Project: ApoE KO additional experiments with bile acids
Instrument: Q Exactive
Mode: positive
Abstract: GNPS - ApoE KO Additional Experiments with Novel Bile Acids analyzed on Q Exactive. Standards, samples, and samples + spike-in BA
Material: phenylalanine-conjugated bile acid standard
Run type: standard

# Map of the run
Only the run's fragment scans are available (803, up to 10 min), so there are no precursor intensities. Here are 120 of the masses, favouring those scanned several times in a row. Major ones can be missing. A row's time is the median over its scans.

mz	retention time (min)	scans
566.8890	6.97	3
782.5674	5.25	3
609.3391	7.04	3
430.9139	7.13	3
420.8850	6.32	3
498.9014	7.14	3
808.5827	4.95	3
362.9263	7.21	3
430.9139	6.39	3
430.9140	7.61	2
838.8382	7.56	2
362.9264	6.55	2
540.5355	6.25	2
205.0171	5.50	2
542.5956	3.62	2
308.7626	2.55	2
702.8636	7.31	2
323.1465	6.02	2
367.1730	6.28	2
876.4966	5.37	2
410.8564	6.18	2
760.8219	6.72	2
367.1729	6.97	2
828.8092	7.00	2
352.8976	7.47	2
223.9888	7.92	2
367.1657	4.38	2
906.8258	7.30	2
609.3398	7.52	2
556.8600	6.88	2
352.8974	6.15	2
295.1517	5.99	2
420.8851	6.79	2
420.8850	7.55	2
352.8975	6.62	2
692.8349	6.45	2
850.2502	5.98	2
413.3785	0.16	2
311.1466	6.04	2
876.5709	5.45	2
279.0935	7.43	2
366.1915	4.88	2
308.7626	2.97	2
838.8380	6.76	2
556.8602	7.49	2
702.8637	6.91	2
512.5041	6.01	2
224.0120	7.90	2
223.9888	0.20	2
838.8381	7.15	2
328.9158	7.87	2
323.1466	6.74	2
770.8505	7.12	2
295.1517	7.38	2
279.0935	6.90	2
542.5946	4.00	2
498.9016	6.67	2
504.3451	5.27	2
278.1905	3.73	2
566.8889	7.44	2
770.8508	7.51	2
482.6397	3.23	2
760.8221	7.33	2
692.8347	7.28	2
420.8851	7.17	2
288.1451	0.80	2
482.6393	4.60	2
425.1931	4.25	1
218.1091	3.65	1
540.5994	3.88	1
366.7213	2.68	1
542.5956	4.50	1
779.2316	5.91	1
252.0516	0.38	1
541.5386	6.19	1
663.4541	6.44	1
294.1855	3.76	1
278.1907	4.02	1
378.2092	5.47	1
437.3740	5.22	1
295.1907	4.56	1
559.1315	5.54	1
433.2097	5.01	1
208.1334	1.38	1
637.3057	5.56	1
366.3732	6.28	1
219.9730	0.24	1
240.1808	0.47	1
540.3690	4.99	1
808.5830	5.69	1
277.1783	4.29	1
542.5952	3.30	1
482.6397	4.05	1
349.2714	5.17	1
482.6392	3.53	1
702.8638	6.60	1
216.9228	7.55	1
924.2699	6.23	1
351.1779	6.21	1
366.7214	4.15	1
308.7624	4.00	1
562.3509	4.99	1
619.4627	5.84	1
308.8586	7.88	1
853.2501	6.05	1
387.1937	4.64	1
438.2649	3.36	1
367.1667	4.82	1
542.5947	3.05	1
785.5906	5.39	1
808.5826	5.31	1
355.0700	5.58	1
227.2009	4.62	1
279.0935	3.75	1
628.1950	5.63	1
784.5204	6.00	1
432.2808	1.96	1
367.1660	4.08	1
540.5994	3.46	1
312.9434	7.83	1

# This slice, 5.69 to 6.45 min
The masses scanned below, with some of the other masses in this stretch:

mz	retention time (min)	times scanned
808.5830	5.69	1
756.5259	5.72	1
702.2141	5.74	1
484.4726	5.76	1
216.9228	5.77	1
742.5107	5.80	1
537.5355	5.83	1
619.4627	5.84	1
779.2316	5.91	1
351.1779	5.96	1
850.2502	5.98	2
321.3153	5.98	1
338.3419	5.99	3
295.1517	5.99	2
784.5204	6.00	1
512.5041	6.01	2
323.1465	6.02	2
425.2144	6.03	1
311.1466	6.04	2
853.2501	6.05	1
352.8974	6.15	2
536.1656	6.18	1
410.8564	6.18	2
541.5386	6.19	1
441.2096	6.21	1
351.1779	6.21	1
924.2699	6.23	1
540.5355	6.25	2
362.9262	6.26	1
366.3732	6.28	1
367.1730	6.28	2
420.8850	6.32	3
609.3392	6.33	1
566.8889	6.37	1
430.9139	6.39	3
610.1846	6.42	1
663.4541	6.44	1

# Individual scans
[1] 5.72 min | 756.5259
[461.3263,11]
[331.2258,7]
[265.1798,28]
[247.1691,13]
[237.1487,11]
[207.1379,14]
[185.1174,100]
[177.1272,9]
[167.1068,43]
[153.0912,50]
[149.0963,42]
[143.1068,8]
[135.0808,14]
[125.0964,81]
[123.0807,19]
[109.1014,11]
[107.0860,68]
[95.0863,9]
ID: Likely formula C41H70O11 ([M+NH4]+, ion C41H74NO11+). (p = 0.98).
Peak formulas, by exact mass: m/z 461.3263 C28H45O5+; m/z 265.1798 C16H25O3+; m/z 247.1691 C16H23O2+; m/z 237.1487 C14H21O3+; m/z 207.1379 C13H19O2+; m/z 185.1174 C10H17O3+; m/z 177.1272 C12H17O+; m/z 167.1068 C10H15O2+; m/z 153.0912 C9H13O2+; m/z 149.0963 C10H13O+; m/z 143.1068 C8H15O2+; m/z 135.0808 C9H11O+; m/z 125.0964 C8H13O+; m/z 123.0807 C8H11O+; m/z 109.1014 C8H13+; m/z 107.0860 C8H11+; m/z 95.0863 C7H11+
Ranked candidates for C41H70O11 [M+NH4]+: COC1CC(CC2CCC(C)C(C(C)C(=O)O)O2)OC2(OC(C)(C3CCC(C)(C4OC(C5OC(CO)(OC)C(C)CC5C)CC4C)O3)CC2C)C1C 0.08; COCC1(O)OC(C2CC(C)C(C3(C)CCC(C4(C)CC(C)C5(OC(CC6CCC(C)C(C(C)C(=O)O)O6)CC(OC)C5C)O4)O3)O2)C(C)CC1C 0.04; COC(=O)C(C)C1OC(CC2CC(OC)C(C)C3(O2)OC(C)(C2CCC(C)(C4OC(C5OC(O)(CO)C(C)CC5C)CC4C)O2)CC3C)CCC1C (in silico) 0.04; COC1CC(CC(O)CCC(C)C=C(C)C(=O)O)OC2(OC(C)(C3CCC(C)(C4OC(C5OC(OC)(OC)C(C)CC5C)CC4C)O3)CC2C)C1C 0.04; not listed 0.80

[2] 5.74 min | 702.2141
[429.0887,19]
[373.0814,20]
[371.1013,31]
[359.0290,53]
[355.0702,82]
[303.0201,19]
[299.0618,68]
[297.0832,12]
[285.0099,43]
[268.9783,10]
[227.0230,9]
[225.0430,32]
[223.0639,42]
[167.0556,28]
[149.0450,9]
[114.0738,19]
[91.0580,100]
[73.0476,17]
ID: Reads as siloxane background ion. (p = 0.95)

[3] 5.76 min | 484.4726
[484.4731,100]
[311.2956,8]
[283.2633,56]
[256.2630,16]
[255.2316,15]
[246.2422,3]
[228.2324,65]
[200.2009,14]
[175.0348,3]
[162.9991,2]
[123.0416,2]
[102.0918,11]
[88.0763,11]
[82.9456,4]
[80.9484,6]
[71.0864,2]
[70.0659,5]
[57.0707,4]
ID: Ion formula probably C30H62NO3+. (p = 0.75).
Peak formulas, by exact mass: m/z 484.4731 precursor; m/z 311.2956 C20H39O2+; m/z 283.2633 C18H35O2+; m/z 255.2316 C16H31O2+; m/z 228.2324 C14H30NO+; m/z 200.2009 C12H26NO+; m/z 102.0918 C5H12NO+; m/z 88.0763 C4H10NO+; m/z 70.0659 C4H8N+; m/z 57.0707 C4H9+

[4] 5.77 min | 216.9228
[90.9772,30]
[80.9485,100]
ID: Reads as salt cluster ion (C2H2O4ClNa4+). A better scan would help confirm this. (p = 0.95)

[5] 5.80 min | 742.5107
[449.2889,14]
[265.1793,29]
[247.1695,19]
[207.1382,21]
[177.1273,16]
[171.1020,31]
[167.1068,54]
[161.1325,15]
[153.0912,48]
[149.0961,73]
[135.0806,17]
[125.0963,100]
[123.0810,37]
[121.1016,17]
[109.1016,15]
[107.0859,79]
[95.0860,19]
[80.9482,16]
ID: [M+NH4]+ of C40H68O11; best candidate, uncertain: Nigericin, COC1CC(CC2CCC(C)C(C(C)C(=O)O)O2)OC2(OC(C)(C3CCC(C)(C4OC(C5OC(O)(CO)C(C)CC5C)CC4C)O3)CC2C)C1C. (p = 0.52).
Peak formulas, by exact mass: m/z 247.1695 C16H23O2+; m/z 207.1382 C13H19O2+; m/z 177.1273 C12H17O+; m/z 171.1020 C9H15O3+; m/z 167.1068 C10H15O2+; m/z 161.1325 C12H17+; m/z 153.0912 C9H13O2+; m/z 149.0961 C10H13O+; m/z 135.0806 C9H11O+; m/z 125.0963 C8H13O+; m/z 123.0810 C8H11O+; m/z 121.1016 C9H13+; m/z 109.1016 C8H13+; m/z 107.0859 C8H11+; m/z 95.0860 C7H11+
Ranked candidates for C40H68O11 [M+NH4]+: Nigericin, COC1CC(CC2CCC(C)C(C(C)C(=O)O)O2)OC2(OC(C)(C3CCC(C)(C4OC(C5OC(O)(CO)C(C)CC5C)CC4C)O3)CC2C)C1C 0.52; Abierixin, COC1CC(CC(O)CCC(C)C=C(C)C(=O)O)OC2(OC(C)(C3CCC(C)(C4OC(C5OC(O)(CO)C(C)CC5C)CC4C)O3)CC2C)C1C 0.12; CC1CC(C)C(O)(CO)OC1C1CC(C)C(C2(C)CCC(C3(C)CC(C)C4(OC(CC5CCC(C)C(C(C)C(=O)O)O5)CC(CO)C4C)O3)O2)O1 0.04; not listed 0.32

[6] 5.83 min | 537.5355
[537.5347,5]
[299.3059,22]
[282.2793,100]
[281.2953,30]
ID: [M+H]+ of C34H68N2O2; probably N-[2-(hexadecanoylamino)ethyl]hexadecanamide, CCCCCCCCCCCCCCCC(=O)NCCNC(=O)CCCCCCCCCCCCCCC or a near isomer. (p = 0.73). Likely class: Fatty Acyls.
Peak formulas, by exact mass: m/z 537.5347 precursor; m/z 299.3059 C18H39N2O+; m/z 282.2793 C18H36NO+; m/z 281.2953 C18H37N2+

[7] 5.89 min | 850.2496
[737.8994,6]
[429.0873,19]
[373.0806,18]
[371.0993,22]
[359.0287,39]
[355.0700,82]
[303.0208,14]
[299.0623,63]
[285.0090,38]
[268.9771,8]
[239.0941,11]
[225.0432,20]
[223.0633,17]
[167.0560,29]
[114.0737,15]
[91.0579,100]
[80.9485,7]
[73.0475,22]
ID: Reads as siloxane background ion. (p = 0.95)

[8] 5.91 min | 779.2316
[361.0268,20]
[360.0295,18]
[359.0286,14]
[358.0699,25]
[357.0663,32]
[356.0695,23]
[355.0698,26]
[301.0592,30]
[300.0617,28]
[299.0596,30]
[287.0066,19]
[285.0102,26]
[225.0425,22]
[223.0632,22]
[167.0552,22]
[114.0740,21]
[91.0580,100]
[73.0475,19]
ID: Unassigned.

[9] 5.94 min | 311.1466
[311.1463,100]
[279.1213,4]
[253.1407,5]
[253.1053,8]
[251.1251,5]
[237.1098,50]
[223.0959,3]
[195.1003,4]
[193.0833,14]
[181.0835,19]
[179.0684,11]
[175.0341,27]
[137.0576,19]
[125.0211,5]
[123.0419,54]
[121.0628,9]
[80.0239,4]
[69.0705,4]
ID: Likely formula C14H24O6 ([M+Na]+, ion C14H24NaO6+). (p = 0.85).
Peak formulas, by exact mass: m/z 311.1463 precursor; m/z 279.1213 C13H20NaO5+ loss of CH4O; m/z 253.1407 C12H22NaO4+ loss of C2H2O2; m/z 253.1053 C11H18NaO5+ loss of C3H6O; m/z 251.1251 C12H20NaO4+ loss of C2H4O2; m/z 237.1098 C11H18NaO4+ loss of C3H6O2; m/z 195.1003 C9H16NaO3+; m/z 193.0833 C9H14NaO3+; m/z 181.0835 C8H14NaO3+; m/z 179.0684 C8H12NaO3+; m/z 137.0576 C6H10NaO2+; m/z 125.0211 C4H6NaO3+; m/z 123.0419 C5H8NaO2+; m/z 121.0628 C6H10NaO+; m/z 69.0705 C5H9+

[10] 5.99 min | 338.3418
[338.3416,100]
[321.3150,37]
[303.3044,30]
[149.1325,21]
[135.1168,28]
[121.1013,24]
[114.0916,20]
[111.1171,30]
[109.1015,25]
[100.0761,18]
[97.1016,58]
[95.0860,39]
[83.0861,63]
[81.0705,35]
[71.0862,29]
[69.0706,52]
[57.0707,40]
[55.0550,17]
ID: Likely formula C22H43NO ([M+H]+, ion C22H44NO+). (p = 0.96). Likely class: Fatty Acyls.
Peak formulas, by exact mass: m/z 338.3416 precursor; m/z 321.3150 C22H41O+ loss of NH3; m/z 303.3044 C22H39+ loss of H2O + NH3; m/z 149.1325 C11H17+; m/z 135.1168 C10H15+; m/z 121.1013 C9H13+; m/z 114.0916 C6H12NO+; m/z 111.1171 C8H15+; m/z 109.1015 C8H13+; m/z 100.0761 C5H10NO+; m/z 97.1016 C7H13+; m/z 95.0860 C7H11+; m/z 83.0861 C6H11+; m/z 81.0705 C6H9+; m/z 71.0862 C5H11+; m/z 69.0706 C5H9+; m/z 57.0707 C4H9+; m/z 55.0550 C4H7+

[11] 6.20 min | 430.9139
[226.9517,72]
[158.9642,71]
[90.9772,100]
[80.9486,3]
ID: Reads as salt cluster ion. (p = 0.84)

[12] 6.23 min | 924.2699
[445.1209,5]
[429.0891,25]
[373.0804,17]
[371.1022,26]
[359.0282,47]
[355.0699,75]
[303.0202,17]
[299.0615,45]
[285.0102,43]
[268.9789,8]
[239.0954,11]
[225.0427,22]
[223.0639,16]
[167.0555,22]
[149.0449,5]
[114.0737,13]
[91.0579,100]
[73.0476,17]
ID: Reads as siloxane background ion. (p = 0.95)

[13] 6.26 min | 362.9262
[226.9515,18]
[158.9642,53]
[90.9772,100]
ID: Reads as salt cluster ion. (p = 0.80)

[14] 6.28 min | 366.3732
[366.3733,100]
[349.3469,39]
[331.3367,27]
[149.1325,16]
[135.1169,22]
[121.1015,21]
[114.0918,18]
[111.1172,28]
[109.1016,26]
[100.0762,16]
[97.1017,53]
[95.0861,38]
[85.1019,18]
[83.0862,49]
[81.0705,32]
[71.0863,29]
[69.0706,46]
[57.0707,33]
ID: Likely formula C24H47NO ([M+H]+, ion C24H48NO+). (p = 0.95). Likely class: Fatty Acyls.
Peak formulas, by exact mass: m/z 366.3733 precursor; m/z 349.3469 C24H45O+ loss of NH3; m/z 331.3367 C24H43+ loss of H2O + NH3; m/z 149.1325 C11H17+; m/z 135.1169 C10H15+; m/z 121.1015 C9H13+; m/z 114.0918 C6H12NO+; m/z 111.1172 C8H15+; m/z 109.1016 C8H13+; m/z 100.0762 C5H10NO+; m/z 97.1017 C7H13+; m/z 95.0861 C7H11+; m/z 85.1019 C6H13+; m/z 83.0862 C6H11+; m/z 81.0705 C6H9+; m/z 71.0863 C5H11+; m/z 69.0706 C5H9+; m/z 57.0707 C4H9+

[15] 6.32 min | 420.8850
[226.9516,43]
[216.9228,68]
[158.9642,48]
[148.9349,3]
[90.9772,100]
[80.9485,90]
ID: Reads as inorganic or metal-containing ion. (p = 0.80)

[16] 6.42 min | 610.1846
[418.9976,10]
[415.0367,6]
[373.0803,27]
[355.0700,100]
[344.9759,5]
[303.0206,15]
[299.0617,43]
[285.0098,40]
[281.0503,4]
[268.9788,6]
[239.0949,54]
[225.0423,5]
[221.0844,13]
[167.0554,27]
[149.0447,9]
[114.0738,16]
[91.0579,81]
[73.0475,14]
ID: Reads as siloxane background ion. (p = 0.95)

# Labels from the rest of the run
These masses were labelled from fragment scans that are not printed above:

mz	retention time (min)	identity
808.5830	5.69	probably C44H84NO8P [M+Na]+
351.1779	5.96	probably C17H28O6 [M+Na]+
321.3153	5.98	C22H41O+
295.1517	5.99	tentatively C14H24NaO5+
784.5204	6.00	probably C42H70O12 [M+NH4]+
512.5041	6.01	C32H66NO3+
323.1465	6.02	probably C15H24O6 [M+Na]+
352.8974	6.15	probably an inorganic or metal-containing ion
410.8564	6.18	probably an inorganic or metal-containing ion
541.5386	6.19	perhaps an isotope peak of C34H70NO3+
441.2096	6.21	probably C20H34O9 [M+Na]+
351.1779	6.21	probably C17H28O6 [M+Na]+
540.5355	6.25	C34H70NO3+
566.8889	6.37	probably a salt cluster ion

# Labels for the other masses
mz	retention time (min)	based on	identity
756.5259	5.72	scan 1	probably C41H70O11 [M+NH4]+
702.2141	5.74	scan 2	probably a siloxane background ion
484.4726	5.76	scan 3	tentatively C30H62NO3+
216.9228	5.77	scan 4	probably a salt cluster ion
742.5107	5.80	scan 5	tentatively Nigericin, C40H68O11 [M+NH4]+
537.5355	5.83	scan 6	likely N-[2-(hexadecanoylamino)ethyl]hexadecanamide or an isomer, C34H68N2O2 [M+H]+, usually a lab contaminant
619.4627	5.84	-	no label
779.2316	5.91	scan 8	no label
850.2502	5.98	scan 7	probably a siloxane background ion
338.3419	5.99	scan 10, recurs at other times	probably C22H43NO [M+H]+ (perhaps background, or a peak's tail)
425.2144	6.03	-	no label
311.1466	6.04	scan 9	probably C14H24O6 [M+Na]+
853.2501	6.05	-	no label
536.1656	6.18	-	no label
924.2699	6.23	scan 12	probably a siloxane background ion
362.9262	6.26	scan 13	probably a salt cluster ion
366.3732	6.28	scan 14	probably C24H47NO [M+H]+
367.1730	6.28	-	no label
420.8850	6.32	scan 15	probably an inorganic or metal-containing ion
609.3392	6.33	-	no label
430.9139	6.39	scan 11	probably a salt cluster ion
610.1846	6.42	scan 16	probably a siloxane background ion
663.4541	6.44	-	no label